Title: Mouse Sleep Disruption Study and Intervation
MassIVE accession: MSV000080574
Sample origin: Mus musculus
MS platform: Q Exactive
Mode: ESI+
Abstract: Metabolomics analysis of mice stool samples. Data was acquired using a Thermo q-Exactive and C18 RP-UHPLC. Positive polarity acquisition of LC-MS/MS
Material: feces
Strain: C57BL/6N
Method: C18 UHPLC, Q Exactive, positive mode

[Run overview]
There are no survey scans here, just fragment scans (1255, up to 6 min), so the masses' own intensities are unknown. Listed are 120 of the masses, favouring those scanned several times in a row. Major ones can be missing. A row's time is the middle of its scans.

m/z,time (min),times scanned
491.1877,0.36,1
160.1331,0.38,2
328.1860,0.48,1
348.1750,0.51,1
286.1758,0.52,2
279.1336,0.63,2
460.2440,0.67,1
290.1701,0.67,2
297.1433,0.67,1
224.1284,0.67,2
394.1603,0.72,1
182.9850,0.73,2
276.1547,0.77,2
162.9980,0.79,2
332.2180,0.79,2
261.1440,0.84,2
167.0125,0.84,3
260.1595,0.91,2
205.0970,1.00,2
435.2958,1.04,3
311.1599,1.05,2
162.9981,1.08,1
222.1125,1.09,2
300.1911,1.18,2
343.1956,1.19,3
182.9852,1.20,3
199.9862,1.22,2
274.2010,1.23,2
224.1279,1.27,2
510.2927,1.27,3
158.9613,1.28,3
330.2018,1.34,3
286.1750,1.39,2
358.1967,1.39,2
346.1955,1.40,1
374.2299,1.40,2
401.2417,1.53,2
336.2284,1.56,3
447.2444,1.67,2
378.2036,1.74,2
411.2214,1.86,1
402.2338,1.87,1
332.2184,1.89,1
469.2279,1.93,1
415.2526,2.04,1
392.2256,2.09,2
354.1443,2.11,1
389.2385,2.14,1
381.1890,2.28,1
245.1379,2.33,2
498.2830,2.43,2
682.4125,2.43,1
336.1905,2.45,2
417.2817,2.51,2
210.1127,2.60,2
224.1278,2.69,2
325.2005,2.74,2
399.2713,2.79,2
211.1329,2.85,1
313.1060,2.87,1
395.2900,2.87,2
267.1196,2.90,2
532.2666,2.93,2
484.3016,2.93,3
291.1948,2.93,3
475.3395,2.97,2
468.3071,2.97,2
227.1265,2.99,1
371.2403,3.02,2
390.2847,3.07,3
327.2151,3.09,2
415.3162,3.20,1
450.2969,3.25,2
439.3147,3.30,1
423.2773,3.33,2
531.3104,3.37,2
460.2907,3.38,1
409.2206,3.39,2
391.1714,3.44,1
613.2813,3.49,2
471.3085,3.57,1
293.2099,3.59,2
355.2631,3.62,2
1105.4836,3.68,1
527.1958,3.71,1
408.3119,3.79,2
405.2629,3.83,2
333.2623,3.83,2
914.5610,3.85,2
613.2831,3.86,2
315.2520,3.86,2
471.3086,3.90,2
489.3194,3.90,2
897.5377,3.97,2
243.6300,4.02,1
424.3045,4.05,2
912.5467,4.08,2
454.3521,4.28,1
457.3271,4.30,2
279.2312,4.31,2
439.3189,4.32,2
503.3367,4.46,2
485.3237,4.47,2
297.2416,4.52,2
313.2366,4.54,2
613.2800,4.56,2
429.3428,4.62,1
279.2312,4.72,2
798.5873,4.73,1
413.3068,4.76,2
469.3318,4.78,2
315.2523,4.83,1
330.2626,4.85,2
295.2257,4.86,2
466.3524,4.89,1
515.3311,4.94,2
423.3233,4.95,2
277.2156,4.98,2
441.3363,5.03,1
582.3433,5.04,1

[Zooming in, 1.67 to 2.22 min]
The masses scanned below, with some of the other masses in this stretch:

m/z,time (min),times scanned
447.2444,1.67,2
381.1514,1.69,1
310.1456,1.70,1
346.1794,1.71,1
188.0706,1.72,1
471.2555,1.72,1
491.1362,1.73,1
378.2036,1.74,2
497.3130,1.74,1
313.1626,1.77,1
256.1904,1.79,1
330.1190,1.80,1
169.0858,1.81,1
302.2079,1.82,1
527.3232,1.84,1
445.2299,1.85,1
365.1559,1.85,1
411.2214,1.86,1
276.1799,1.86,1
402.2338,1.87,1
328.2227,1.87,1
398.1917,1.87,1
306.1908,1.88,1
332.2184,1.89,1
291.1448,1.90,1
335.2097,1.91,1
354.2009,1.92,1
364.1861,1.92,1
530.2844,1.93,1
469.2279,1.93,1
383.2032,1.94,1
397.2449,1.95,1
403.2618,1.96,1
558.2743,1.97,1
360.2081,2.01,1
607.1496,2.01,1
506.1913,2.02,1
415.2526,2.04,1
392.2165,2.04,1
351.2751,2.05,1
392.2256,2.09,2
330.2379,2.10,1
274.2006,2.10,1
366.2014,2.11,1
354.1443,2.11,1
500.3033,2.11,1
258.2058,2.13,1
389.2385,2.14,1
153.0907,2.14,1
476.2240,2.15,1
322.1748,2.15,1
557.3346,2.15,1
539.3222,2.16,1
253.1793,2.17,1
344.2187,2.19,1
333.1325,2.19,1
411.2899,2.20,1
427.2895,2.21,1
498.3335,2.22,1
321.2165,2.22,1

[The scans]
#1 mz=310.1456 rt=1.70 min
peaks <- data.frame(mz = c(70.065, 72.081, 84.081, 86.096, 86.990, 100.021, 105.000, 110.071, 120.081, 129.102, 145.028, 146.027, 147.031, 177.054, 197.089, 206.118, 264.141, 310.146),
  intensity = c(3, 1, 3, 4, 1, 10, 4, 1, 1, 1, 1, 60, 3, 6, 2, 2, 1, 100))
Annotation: Tentative formulas, best first: C16H24NO3S+ 0.78. The first would be C16H23NO3S as [M+H]+. Under C16H24NO3S+: fragment formulas: 177.054 C10H9O3+, 146.027 C5H8NO2S+, 105.000 C3H5O2S+, 100.021 C4H6NS+, 86.096 C5H12N+, 84.081 C5H10N+, 70.065 C4H8N+.

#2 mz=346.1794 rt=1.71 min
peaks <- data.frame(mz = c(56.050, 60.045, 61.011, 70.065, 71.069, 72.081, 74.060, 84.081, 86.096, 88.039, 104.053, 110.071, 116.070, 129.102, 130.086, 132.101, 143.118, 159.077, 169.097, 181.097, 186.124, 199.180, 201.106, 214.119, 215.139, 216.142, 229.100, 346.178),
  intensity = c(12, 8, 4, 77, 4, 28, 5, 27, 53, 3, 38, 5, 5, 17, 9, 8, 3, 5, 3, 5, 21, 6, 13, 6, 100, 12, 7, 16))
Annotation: Likely formula C15H27N3O4S ([M+H]+, ion C15H28N3O4S+).
Ranked candidates for C15H27N3O4S [M+H]+: Met-Pro-Val, CSCCC(N)C(=O)N1CCCC1C(=O)NC(C(=O)O)C(C)C: 32%; none of these: 68%
Peaks: 56.050: C3H6N+; 60.045: C2H6NO+; 61.011: C2H5S+; 70.065: C4H8N+; 72.081: C4H10N+; 74.060: C3H8NO+; 84.081: C5H10N+; 86.096: C5H12N+; 104.053: C4H10NS+; 110.071: C5H8N3+; 116.070: C5H10NO2+; 129.102: C6H13N2O+; 130.086: C6H12NO2+; 132.101: C6H14NO2+; 159.077: C6H11N2O3+ (loss of C9H17NOS); 181.097: C9H13N2O2+ (loss of C6H15NO2S); 186.124: C8H16N3O2+ (loss of C7H12O2S); 199.180: C11H23N2O+ (loss of C4H5NO3S); 201.106: C9H17N2OS+ (loss of C6H11NO3); 214.119: C9H16N3O3+ (loss of C6H12OS); 215.139: C10H19N2O3+ (loss of C5H9NOS); 229.100: C10H17N2O2S+ (loss of C5H11NO2); 346.178: precursor

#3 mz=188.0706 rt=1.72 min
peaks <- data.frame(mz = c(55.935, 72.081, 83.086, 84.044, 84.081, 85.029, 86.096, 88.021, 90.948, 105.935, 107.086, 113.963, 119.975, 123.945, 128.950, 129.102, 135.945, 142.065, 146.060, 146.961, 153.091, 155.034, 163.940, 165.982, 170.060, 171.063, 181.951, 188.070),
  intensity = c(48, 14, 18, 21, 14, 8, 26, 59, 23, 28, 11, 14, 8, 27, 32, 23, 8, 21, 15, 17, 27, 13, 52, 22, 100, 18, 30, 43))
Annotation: Ion formula C11H10NO2+; adduct and structure open. May be an in-source fragment. Some main peaks are unassigned, so the spectrum may be mixed.

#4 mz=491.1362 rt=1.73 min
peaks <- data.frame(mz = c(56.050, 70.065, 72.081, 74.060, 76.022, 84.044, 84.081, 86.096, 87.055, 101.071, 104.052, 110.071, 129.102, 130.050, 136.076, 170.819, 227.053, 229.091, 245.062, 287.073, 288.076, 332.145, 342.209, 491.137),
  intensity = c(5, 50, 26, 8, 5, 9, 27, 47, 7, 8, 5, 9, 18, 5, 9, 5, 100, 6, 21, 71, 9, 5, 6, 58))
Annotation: By mass alone: 101.071 C4H9N2O+, 87.055 C3H7N2O+, 86.096 C5H12N+, 84.081 C5H10N+, 84.044 C4H6NO+, 74.060 C3H8NO+, 72.081 C4H10N+, 70.065 C4H8N+. Possible markers: 86.096 (leucine or isoleucine immonium), 84.081 (lysine or pipecolate immonium), 70.065 (proline immonium).

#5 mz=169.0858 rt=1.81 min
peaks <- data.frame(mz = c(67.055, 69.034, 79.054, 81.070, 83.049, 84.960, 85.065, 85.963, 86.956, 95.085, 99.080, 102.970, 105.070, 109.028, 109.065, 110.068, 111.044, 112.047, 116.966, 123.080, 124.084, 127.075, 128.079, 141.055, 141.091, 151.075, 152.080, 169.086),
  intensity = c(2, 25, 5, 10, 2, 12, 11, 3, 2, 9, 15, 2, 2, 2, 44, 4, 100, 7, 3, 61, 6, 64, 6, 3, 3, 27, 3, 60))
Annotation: Ion formula C9H13O3+; adduct and structure open.
Ranked candidates for C9H12O3 [M+H]+: 3-methyl-2-(3-oxobutyl)-2H-furan-5-one, CC(=O)CCC1OC(=O)C=C1C: 18%; Epoxyoxophorone, CC1(C)CC(=O)C2OC2(C)C1=O: 4%; 2-(3-oxobutyl)cyclopentane-1,3-dione, CC(=O)CCC1C(=O)CCC1=O: 3%; CC(=O)CCC1=C(C)COC1=O (in silico): 3%; none of these: 72%
Peaks: 69.034: C4H5O+ (loss of C5H8O2); 79.054: C6H7+ (loss of C3H6O3); 81.070: C6H9+ (loss of C3H4O3); 85.065: C5H9O+ (loss of C4H4O2); 95.085: C7H11+ (loss of C2H2O3); 99.080: C6H11O+ (loss of C3H2O2); 109.065: C7H9O+ (loss of C2H4O2); 111.044: C6H7O2+ (loss of C3H6O); 123.080: C8H11O+ (loss of CH2O2); 127.075: C7H11O2+ (loss of C2H2O); 151.075: C9H11O2+ (loss of H2O); 169.086: precursor

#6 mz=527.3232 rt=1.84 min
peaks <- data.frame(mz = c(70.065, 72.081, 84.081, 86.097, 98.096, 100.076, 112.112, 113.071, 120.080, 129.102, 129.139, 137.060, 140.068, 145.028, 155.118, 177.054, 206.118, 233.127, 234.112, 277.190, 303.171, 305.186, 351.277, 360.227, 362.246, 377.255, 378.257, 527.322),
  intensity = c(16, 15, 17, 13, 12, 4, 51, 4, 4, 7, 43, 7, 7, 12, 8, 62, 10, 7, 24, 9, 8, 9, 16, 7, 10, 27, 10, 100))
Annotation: Likely formula C29H42N4O5 ([M+H]+, ion C29H43N4O5+).
Peaks: 70.065: C4H8N+; 72.081: C4H10N+; 84.081: C5H10N+; 86.097: C5H12N+; 98.096: C6H12N+; 100.076: C5H10NO+; 112.112: C7H14N+; 113.071: C5H9N2O+; 120.080: C8H10N+; 129.102: C6H13N2O+; 129.139: C7H17N2+; 137.060: C8H9O2+; 145.028: C9H5O2+; 155.118: C8H15N2O+; 177.054: C10H9O3+; 206.118: C12H16NO2+; 233.127: C13H17N2O2+; 234.112: C13H16NO3+; 277.190: C16H25N2O2+; 303.171: C17H23N2O3+; 305.186: C17H25N2O3+; 360.227: C20H30N3O3+ (loss of C9H13NO2); 377.255: C20H33N4O3+ (loss of C9H10O2); 527.322: precursor

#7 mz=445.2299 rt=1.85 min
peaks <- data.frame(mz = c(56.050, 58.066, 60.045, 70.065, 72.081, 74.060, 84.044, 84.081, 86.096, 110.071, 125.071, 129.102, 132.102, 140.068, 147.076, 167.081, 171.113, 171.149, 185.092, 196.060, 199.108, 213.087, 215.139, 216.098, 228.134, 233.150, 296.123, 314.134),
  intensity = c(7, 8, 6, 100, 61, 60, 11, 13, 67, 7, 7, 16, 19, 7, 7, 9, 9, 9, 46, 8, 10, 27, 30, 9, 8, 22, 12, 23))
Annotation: Tentative composition C19H33N4O8+. A better scan would help confirm this.
Peaks: 56.050: C3H6N+; 58.066: C3H8N+; 60.045: C2H6NO+; 70.065: C4H8N+; 72.081: C4H10N+; 74.060: C3H8NO+; 84.044: C4H6NO+; 84.081: C5H10N+; 86.096: C5H12N+; 110.071: C5H8N3+; 125.071: C6H9N2O+; 129.102: C6H13N2O+; 132.102: C6H14NO2+; 147.076: C5H11N2O3+; 167.081: C8H11N2O2+; 171.113: C8H15N2O2+; 171.149: C9H19N2O+; 185.092: C8H13N2O3+; 196.060: C9H10NO4+; 199.108: C9H15N2O3+; 213.087: C9H13N2O4+; 215.139: C10H19N2O3+; 216.098: C8H14N3O4+; 228.134: C10H18N3O3+; 233.150: C10H21N2O4+; 296.123: C13H18N3O5+ (loss of C6H15NO3); 314.134: C13H20N3O6+ (loss of C6H13NO2)

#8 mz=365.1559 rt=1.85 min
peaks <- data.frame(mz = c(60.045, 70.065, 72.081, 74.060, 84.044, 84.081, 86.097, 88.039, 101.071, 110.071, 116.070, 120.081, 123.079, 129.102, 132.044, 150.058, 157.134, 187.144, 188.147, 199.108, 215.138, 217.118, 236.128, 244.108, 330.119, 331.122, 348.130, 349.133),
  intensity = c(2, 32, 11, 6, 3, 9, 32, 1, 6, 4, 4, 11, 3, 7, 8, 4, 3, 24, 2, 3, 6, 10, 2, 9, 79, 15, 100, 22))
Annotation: Tentative composition C15H21N6O5+. A better scan would help confirm this.
Peaks: 70.065: C4H8N+; 72.081: C4H10N+; 74.060: C3H8NO+; 84.081: C5H10N+; 86.097: C5H12N+; 101.071: C4H9N2O+; 120.081: C8H10N+; 129.102: C6H13N2O+; 132.044: C8H6NO+; 217.118: C9H17N2O4+ (loss of C6H4N4O); 244.108: C13H14N3O2+ (loss of C2H7N3O3); 330.119: C15H16N5O4+ (loss of H2O + NH3); 348.130: C15H18N5O5+ (loss of NH3)

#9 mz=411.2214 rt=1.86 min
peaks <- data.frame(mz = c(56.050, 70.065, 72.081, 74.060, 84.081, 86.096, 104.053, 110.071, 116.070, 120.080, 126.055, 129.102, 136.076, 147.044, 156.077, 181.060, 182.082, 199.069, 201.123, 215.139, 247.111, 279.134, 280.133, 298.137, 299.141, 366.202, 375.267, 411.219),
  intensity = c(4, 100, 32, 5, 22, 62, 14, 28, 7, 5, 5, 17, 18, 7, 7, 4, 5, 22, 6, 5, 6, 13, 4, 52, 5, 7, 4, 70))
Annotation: By mass alone: 116.070 C5H10NO2+, 86.096 C5H12N+, 84.081 C5H10N+, 74.060 C3H8NO+, 72.081 C4H10N+, 70.065 C4H8N+. Possible markers: 86.096 (leucine or isoleucine immonium), 84.081 (lysine or pipecolate immonium), 70.065 (proline immonium).

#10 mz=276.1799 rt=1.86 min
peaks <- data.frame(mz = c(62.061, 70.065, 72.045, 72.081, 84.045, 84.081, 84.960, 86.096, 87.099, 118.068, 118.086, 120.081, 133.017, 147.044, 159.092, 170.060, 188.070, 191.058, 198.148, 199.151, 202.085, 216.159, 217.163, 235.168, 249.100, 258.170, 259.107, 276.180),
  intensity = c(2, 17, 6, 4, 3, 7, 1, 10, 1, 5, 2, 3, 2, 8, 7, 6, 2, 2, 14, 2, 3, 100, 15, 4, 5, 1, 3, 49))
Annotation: Likely formula C13H25NO5 ([M+H]+, ion C13H26NO5+).
Peaks: 70.065: C4H8N+; 72.045: C3H6NO+; 72.081: C4H10N+; 84.081: C5H10N+ (loss of C8H16O5); 86.096: C5H12N+ (loss of C8H14O5); 147.044: C9H7O2+; 198.148: C11H20NO2+ (loss of C2H6O3); 216.159: C11H22NO3+ (loss of C2H4O2); 276.180: precursor

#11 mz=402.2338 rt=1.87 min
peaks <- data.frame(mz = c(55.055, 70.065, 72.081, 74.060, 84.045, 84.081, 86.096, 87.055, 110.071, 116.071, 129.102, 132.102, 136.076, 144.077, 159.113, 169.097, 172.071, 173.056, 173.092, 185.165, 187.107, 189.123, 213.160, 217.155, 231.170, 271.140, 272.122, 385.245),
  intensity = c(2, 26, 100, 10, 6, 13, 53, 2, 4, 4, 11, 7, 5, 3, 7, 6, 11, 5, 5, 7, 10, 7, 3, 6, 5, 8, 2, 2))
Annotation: Likely formula C17H31N5O6 ([M+H]+, ion C17H32N5O6+).
Peaks: 70.065: C4H8N+; 72.081: C4H10N+; 74.060: C3H8NO+; 84.045: C4H6NO+; 84.081: C5H10N+; 86.096: C5H12N+; 110.071: C5H8N3+; 116.071: C5H10NO2+; 129.102: C6H13N2O+; 132.102: C6H14NO2+; 136.076: C8H10NO+; 159.113: C7H15N2O2+; 169.097: C8H13N2O2+; 172.071: C6H10N3O3+; 173.056: C6H9N2O4+; 173.092: C7H13N2O3+; 185.165: C10H21N2O+; 187.107: C8H15N2O3+; 189.123: C8H17N2O3+; 217.155: C10H21N2O3+ (loss of C7H11N3O3); 231.170: C11H23N2O3+ (loss of C6H9N3O3); 271.140: C11H19N4O4+ (loss of C6H13NO2)

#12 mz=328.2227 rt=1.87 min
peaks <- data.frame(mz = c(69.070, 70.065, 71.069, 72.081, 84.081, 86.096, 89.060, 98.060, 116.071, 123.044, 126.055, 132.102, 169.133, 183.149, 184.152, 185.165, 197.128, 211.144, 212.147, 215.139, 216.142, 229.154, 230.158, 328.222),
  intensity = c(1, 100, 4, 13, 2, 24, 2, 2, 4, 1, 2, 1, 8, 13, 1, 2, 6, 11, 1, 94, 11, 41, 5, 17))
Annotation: Likely formula C16H29N3O4 ([M+H]+, ion C16H30N3O4+).
Ranked candidates for C16H29N3O4 [M+H]+: Ile-Pro-Val, CCC(C)C(N)C(=O)N1CCCC1C(=O)NC(C(=O)O)C(C)C: 28%; Leu-Pro-Val, CC(C)CC(N)C(=O)N1CCCC1C(=O)NC(C(=O)O)C(C)C: 10%; CCC(C)C(NC(=O)C1CCCN1C(=O)C(N)C(C)C)C(=O)O: 3%; none of these: 59%
Peaks: 70.065: C4H8N+; 72.081: C4H10N+; 86.096: C5H12N+; 116.071: C5H10NO2+; 169.133: C9H17N2O+ (loss of C7H13NO3); 183.149: C10H19N2O+ (loss of C6H11NO3); 197.128: C10H17N2O2+ (loss of C6H13NO2); 211.144: C11H19N2O2+ (loss of C5H11NO2); 215.139: C10H19N2O3+ (loss of C6H11NO); 229.154: C11H21N2O3+ (loss of C5H9NO); 328.222: precursor

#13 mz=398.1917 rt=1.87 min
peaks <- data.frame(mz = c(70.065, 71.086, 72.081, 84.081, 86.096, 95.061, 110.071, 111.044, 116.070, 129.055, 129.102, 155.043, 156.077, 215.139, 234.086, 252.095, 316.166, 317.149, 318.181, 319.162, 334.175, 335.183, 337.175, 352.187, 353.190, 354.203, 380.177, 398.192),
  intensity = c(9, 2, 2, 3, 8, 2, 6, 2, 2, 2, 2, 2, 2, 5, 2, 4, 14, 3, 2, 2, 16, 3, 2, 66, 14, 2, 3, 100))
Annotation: Tentative composition C18H28N3O7+.
Peaks: 70.065: C4H8N+; 84.081: C5H10N+; 86.096: C5H12N+; 110.071: C5H8N3+; 215.139: C10H19N2O3+ (loss of C8H9NO4); 316.166: C17H22N3O3+; 317.149: C17H21N2O4+; 334.175: C17H24N3O4+ (loss of CH2O2 + H2O); 352.187: C17H26N3O5+ (loss of CH2O2); 398.192: precursor

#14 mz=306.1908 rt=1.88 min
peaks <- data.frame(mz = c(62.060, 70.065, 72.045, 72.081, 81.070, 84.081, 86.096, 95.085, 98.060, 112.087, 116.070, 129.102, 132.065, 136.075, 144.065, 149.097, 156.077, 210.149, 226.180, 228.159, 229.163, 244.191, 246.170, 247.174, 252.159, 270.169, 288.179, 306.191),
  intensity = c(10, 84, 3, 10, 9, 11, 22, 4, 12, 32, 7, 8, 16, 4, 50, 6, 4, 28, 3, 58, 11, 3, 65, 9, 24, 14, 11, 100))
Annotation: Likely formula C14H27NO6 ([M+H]+, ion C14H28NO6+).
Peaks: 62.060: C2H8NO+; 70.065: C4H8N+; 72.081: C4H10N+; 81.070: C6H9+; 84.081: C5H10N+; 86.096: C5H12N+; 95.085: C7H11+; 98.060: C5H8NO+; 116.070: C5H10NO2+ (loss of C9H18O4); 132.065: C5H10NO3+ (loss of C9H18O3); 136.075: C8H10NO+; 144.065: C6H10NO3+ (loss of C8H18O3); 149.097: C10H13O+; 210.149: C12H20NO2+; 226.180: C13H24NO2+ (loss of CH4O4); 228.159: C12H22NO3+ (loss of C2H6O3); 244.191: C13H26NO3+ (loss of CH2O3); 246.170: C12H24NO4+ (loss of C2H4O2); 252.159: C14H22NO3+ (loss of 3 H2O); 270.169: C14H24NO4+ (loss of 2 H2O); 288.179: C14H26NO5+ (loss of H2O); 306.191: precursor

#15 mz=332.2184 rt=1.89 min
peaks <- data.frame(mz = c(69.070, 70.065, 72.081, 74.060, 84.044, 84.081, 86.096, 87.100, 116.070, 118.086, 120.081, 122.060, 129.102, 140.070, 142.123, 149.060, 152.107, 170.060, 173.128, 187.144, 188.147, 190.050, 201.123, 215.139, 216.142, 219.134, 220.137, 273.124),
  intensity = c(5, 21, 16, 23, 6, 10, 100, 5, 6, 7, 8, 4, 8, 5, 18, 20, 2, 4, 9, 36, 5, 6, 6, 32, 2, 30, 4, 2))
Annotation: [M+H]+ of C15H29N3O5; a weak lead is Ile-Thr-Val, CCC(C)C(N)C(=O)NC(C(=O)NC(C(=O)O)C(C)C)C(C)O or something close to it.
Ranked candidates for C15H29N3O5 [M+H]+: Ile-Thr-Val, CCC(C)C(N)C(=O)NC(C(=O)NC(C(=O)O)C(C)C)C(C)O: 41%; Leu-Thr-Val, CC(C)CC(N)C(=O)NC(C(=O)NC(C(=O)O)C(C)C)C(C)O: 7%; none of these: 52%
Peaks: 69.070: C5H9+; 70.065: C4H8N+; 72.081: C4H10N+; 74.060: C3H8NO+; 84.044: C4H6NO+; 84.081: C5H10N+; 86.096: C5H12N+; 116.070: C5H10NO2+; 118.086: C5H12NO2+; 120.081: C8H10N+; 129.102: C6H13N2O+; 140.070: C7H10NO2+ (loss of C8H20N2O3); 142.123: C8H16NO+ (loss of C7H14N2O4); 149.060: C9H9O2+; 173.128: C8H17N2O2+ (loss of C7H13NO3); 187.144: C9H19N2O2+ (loss of C6H11NO3); 201.123: C9H17N2O3+ (loss of C6H13NO2); 215.139: C10H19N2O3+ (loss of C5H11NO2); 219.134: C9H19N2O4+ (loss of C6H11NO)

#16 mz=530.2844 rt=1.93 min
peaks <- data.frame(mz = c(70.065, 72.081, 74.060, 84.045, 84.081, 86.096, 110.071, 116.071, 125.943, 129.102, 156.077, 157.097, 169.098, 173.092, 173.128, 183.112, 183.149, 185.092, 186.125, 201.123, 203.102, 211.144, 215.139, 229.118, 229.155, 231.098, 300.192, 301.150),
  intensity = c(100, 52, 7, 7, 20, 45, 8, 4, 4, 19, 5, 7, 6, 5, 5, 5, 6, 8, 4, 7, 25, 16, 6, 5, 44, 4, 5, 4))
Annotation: Likely formula C23H39N5O9 ([M+H]+, ion C23H40N5O9+).
Peaks: 70.065: C4H8N+; 72.081: C4H10N+; 74.060: C3H8NO+; 84.045: C4H6NO+; 84.081: C5H10N+; 86.096: C5H12N+; 110.071: C5H8N3+; 116.071: C5H10NO2+; 129.102: C6H13N2O+; 156.077: C6H10N3O2+; 157.097: C7H13N2O2+; 169.098: C8H13N2O2+; 173.092: C7H13N2O3+; 173.128: C8H17N2O2+; 183.112: C9H15N2O2+; 183.149: C10H19N2O+; 185.092: C8H13N2O3+; 201.123: C9H17N2O3+; 203.102: C8H15N2O4+; 211.144: C11H19N2O2+; 215.139: C10H19N2O3+; 229.118: C10H17N2O4+; 229.155: C11H21N2O3+; 231.098: C9H15N2O5+; 300.192: C14H26N3O4+

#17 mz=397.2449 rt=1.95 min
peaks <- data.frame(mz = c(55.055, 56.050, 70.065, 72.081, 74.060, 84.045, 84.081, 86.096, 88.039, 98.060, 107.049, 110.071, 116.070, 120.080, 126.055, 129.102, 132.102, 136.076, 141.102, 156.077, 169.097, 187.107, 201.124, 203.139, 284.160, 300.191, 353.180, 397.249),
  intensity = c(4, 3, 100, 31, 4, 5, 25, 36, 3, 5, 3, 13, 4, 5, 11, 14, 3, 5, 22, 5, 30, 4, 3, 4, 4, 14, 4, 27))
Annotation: Tentative composition C19H33N4O5+.
Peaks: 70.065: C4H8N+; 72.081: C4H10N+; 84.045: C4H6NO+; 84.081: C5H10N+; 86.096: C5H12N+; 98.060: C5H8NO+; 110.071: C5H8N3+; 116.070: C5H10NO2+; 120.080: C8H10N+; 126.055: C6H8NO2+; 129.102: C6H13N2O+; 136.076: C8H10NO+; 141.102: C7H13N2O+; 156.077: C6H10N3O2+; 169.097: C8H13N2O2+; 300.191: C14H26N3O4+ (loss of C5H7NO); 353.180: C16H25N4O5+ (loss of C3H8)

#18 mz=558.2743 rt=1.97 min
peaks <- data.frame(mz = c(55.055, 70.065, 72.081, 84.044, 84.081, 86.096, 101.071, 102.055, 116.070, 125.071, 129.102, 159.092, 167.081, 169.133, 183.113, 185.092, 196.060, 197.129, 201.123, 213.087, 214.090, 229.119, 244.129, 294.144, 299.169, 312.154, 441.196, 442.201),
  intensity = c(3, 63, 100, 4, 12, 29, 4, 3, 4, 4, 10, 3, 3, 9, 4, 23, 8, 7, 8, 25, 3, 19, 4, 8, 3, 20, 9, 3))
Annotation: By mass alone: 86.096 C5H12N+, 84.081 C5H10N+, 72.081 C4H10N+, 70.065 C4H8N+. Possible markers: 86.096 (leucine or isoleucine immonium), 70.065 (proline immonium).

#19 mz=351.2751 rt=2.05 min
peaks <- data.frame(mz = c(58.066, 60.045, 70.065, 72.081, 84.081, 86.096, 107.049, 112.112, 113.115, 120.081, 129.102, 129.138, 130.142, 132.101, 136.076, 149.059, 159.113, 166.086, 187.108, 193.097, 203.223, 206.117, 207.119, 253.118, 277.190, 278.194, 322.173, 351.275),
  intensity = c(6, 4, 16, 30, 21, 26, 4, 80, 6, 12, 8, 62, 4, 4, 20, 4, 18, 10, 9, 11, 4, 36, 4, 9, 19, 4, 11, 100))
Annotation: Tentative composition C19H35N4O2+.
Peaks: 58.066: C3H8N+; 60.045: C2H6NO+; 70.065: C4H8N+; 72.081: C4H10N+; 84.081: C5H10N+; 86.096: C5H12N+; 107.049: C7H7O+; 112.112: C7H14N+; 120.081: C8H10N+; 129.102: C6H13N2O+; 129.138: C7H17N2+; 132.101: C6H14NO2+; 136.076: C8H10NO+; 149.059: C9H9O2+; 159.113: C7H15N2O2+ (loss of C12H20N2); 166.086: C9H12NO2+ (loss of C10H23N3); 193.097: C10H13N2O2+ (loss of C9H22N2); 203.223: C10H27N4+ (loss of C9H8O2); 206.117: C12H16NO2+ (loss of C7H19N3); 277.190: C16H25N2O2+ (loss of C3H10N2); 351.275: precursor

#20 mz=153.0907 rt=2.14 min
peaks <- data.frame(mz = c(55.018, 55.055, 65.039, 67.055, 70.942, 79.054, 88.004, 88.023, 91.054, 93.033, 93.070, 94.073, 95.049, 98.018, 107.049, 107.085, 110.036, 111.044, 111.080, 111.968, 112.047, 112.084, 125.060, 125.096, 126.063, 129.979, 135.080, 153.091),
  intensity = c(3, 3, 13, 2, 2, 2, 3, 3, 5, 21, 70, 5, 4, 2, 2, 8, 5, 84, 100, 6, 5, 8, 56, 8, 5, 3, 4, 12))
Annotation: Ion formula C9H13O2+; adduct and structure open.
Peaks: 65.039: C5H5+ (loss of C4H8O2); 91.054: C7H7+ (loss of C2H6O2); 93.033: C6H5O+ (loss of C3H8O); 93.070: C7H9+ (loss of C2H4O2); 95.049: C6H7O+ (loss of C3H6O); 107.085: C8H11+ (loss of CH2O2); 111.044: C6H7O2+ (loss of C3H6); 111.080: C7H11O+ (loss of C2H2O); 125.060: C7H9O2+ (loss of C2H4); 125.096: C8H13O+ (loss of CO); 153.091: precursor

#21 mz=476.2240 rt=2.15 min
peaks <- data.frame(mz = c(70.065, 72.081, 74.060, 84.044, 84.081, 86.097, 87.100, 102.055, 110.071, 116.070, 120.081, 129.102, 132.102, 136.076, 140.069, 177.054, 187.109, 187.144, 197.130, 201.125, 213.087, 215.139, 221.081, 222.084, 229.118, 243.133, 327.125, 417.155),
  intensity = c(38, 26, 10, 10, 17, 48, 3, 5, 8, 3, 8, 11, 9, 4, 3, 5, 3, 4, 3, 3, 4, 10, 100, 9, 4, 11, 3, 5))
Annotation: Ion formula C25H34NO8+; adduct and structure open.
Peaks: 70.065: C4H8N+; 72.081: C4H10N+; 74.060: C3H8NO+; 84.044: C4H6NO+; 84.081: C5H10N+; 86.097: C5H12N+; 102.055: C4H8NO2+; 120.081: C8H10N+; 132.102: C6H14NO2+; 136.076: C8H10NO+; 177.054: C10H9O3+; 221.081: C12H13O4+; 417.155: C22H25O8+ (loss of C3H9N)

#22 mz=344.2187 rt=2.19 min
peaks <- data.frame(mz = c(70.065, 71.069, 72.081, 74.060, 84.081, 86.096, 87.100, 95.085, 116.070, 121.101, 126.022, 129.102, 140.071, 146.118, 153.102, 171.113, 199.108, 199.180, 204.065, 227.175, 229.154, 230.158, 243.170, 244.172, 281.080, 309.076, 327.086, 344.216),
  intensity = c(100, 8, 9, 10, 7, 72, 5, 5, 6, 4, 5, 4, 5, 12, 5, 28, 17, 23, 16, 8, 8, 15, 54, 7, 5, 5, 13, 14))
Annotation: Likely formula C16H29N3O5 ([M+H]+, ion C16H30N3O5+).
Ranked candidates for C16H29N3O5 [M+H]+: CCC(C)C(NC(=O)C1CCCN1C(=O)C(N)C(C)O)C(=O)OC (in silico): 12%; none of these: 88%
Peaks: 70.065: C4H8N+; 72.081: C4H10N+; 74.060: C3H8NO+; 84.081: C5H10N+; 86.096: C5H12N+; 95.085: C7H11+; 116.070: C5H10NO2+; 129.102: C6H13N2O+; 140.071: C7H10NO2+; 146.118: C7H16NO2+ (loss of C9H14N2O3); 153.102: C8H13N2O+ (loss of C8H17NO4); 171.113: C8H15N2O2+ (loss of C8H15NO3); 199.108: C9H15N2O3+ (loss of C7H15NO2); 199.180: C11H23N2O+ (loss of C5H7NO4); 227.175: C12H23N2O2+ (loss of C4H7NO3); 229.154: C11H21N2O3+ (loss of C5H9NO2); 243.170: C12H23N2O3+ (loss of C4H7NO2); 344.216: precursor

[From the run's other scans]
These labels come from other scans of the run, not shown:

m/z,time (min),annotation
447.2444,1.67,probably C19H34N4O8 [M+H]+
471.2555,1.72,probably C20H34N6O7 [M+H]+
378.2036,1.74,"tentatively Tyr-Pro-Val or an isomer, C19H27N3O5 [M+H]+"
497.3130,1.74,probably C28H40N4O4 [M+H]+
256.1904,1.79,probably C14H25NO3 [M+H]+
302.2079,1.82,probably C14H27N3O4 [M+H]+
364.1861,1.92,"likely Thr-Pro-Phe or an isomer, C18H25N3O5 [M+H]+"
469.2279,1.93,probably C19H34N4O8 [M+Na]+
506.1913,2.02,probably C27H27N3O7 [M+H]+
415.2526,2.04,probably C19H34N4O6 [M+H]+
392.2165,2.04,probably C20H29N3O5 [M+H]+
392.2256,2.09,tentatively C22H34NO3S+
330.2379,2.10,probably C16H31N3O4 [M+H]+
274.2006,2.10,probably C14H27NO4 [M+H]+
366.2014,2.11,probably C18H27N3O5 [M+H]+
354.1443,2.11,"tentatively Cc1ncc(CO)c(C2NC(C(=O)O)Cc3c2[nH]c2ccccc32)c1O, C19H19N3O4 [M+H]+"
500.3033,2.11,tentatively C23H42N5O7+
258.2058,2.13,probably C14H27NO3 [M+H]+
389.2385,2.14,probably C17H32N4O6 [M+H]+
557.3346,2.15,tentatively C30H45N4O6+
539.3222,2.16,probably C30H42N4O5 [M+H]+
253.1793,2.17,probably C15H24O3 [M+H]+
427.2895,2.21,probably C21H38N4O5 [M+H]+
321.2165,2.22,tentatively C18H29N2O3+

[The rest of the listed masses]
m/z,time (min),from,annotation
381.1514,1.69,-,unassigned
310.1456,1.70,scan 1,unassigned
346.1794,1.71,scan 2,probably C15H27N3O4S [M+H]+
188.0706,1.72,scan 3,probably C11H10NO2+ (the spectrum may be mixed)
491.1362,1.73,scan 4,unassigned
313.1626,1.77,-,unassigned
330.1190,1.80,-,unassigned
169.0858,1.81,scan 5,C9H13O3+
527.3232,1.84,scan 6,probably C29H42N4O5 [M+H]+
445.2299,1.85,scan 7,tentatively C19H33N4O8+
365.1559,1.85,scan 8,tentatively C15H21N6O5+
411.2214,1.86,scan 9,unassigned
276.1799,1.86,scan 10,probably C13H25NO5 [M+H]+
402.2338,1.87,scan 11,probably C17H31N5O6 [M+H]+
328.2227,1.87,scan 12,probably C16H29N3O4 [M+H]+
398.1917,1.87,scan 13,tentatively C18H28N3O7+
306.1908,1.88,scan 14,probably C14H27NO6 [M+H]+
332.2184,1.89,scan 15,"tentatively Ile-Thr-Val or an isomer, C15H29N3O5 [M+H]+"
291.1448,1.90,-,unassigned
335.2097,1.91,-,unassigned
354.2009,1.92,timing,probably [M+Na]+ of the molecule that gives 332.2184 (tentatively Ile-Thr-Val or an isomer)
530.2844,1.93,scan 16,probably C23H39N5O9 [M+H]+
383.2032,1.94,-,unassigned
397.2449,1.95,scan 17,tentatively C19H33N4O5+
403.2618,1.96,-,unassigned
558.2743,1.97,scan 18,unassigned
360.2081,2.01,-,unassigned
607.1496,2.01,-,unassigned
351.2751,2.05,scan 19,tentatively C19H35N4O2+
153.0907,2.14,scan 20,C9H13O2+
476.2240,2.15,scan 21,C25H34NO8+
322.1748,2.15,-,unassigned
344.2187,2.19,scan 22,probably C16H29N3O5 [M+H]+
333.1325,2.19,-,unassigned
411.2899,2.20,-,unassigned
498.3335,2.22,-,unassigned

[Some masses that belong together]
- At 1.89 min, 2 masses probably come from one molecule, tentatively Ile-Thr-Val or an isomer (C15H29N3O5): 332.2184 [M+H]+ and 354.2009 [M+Na]+.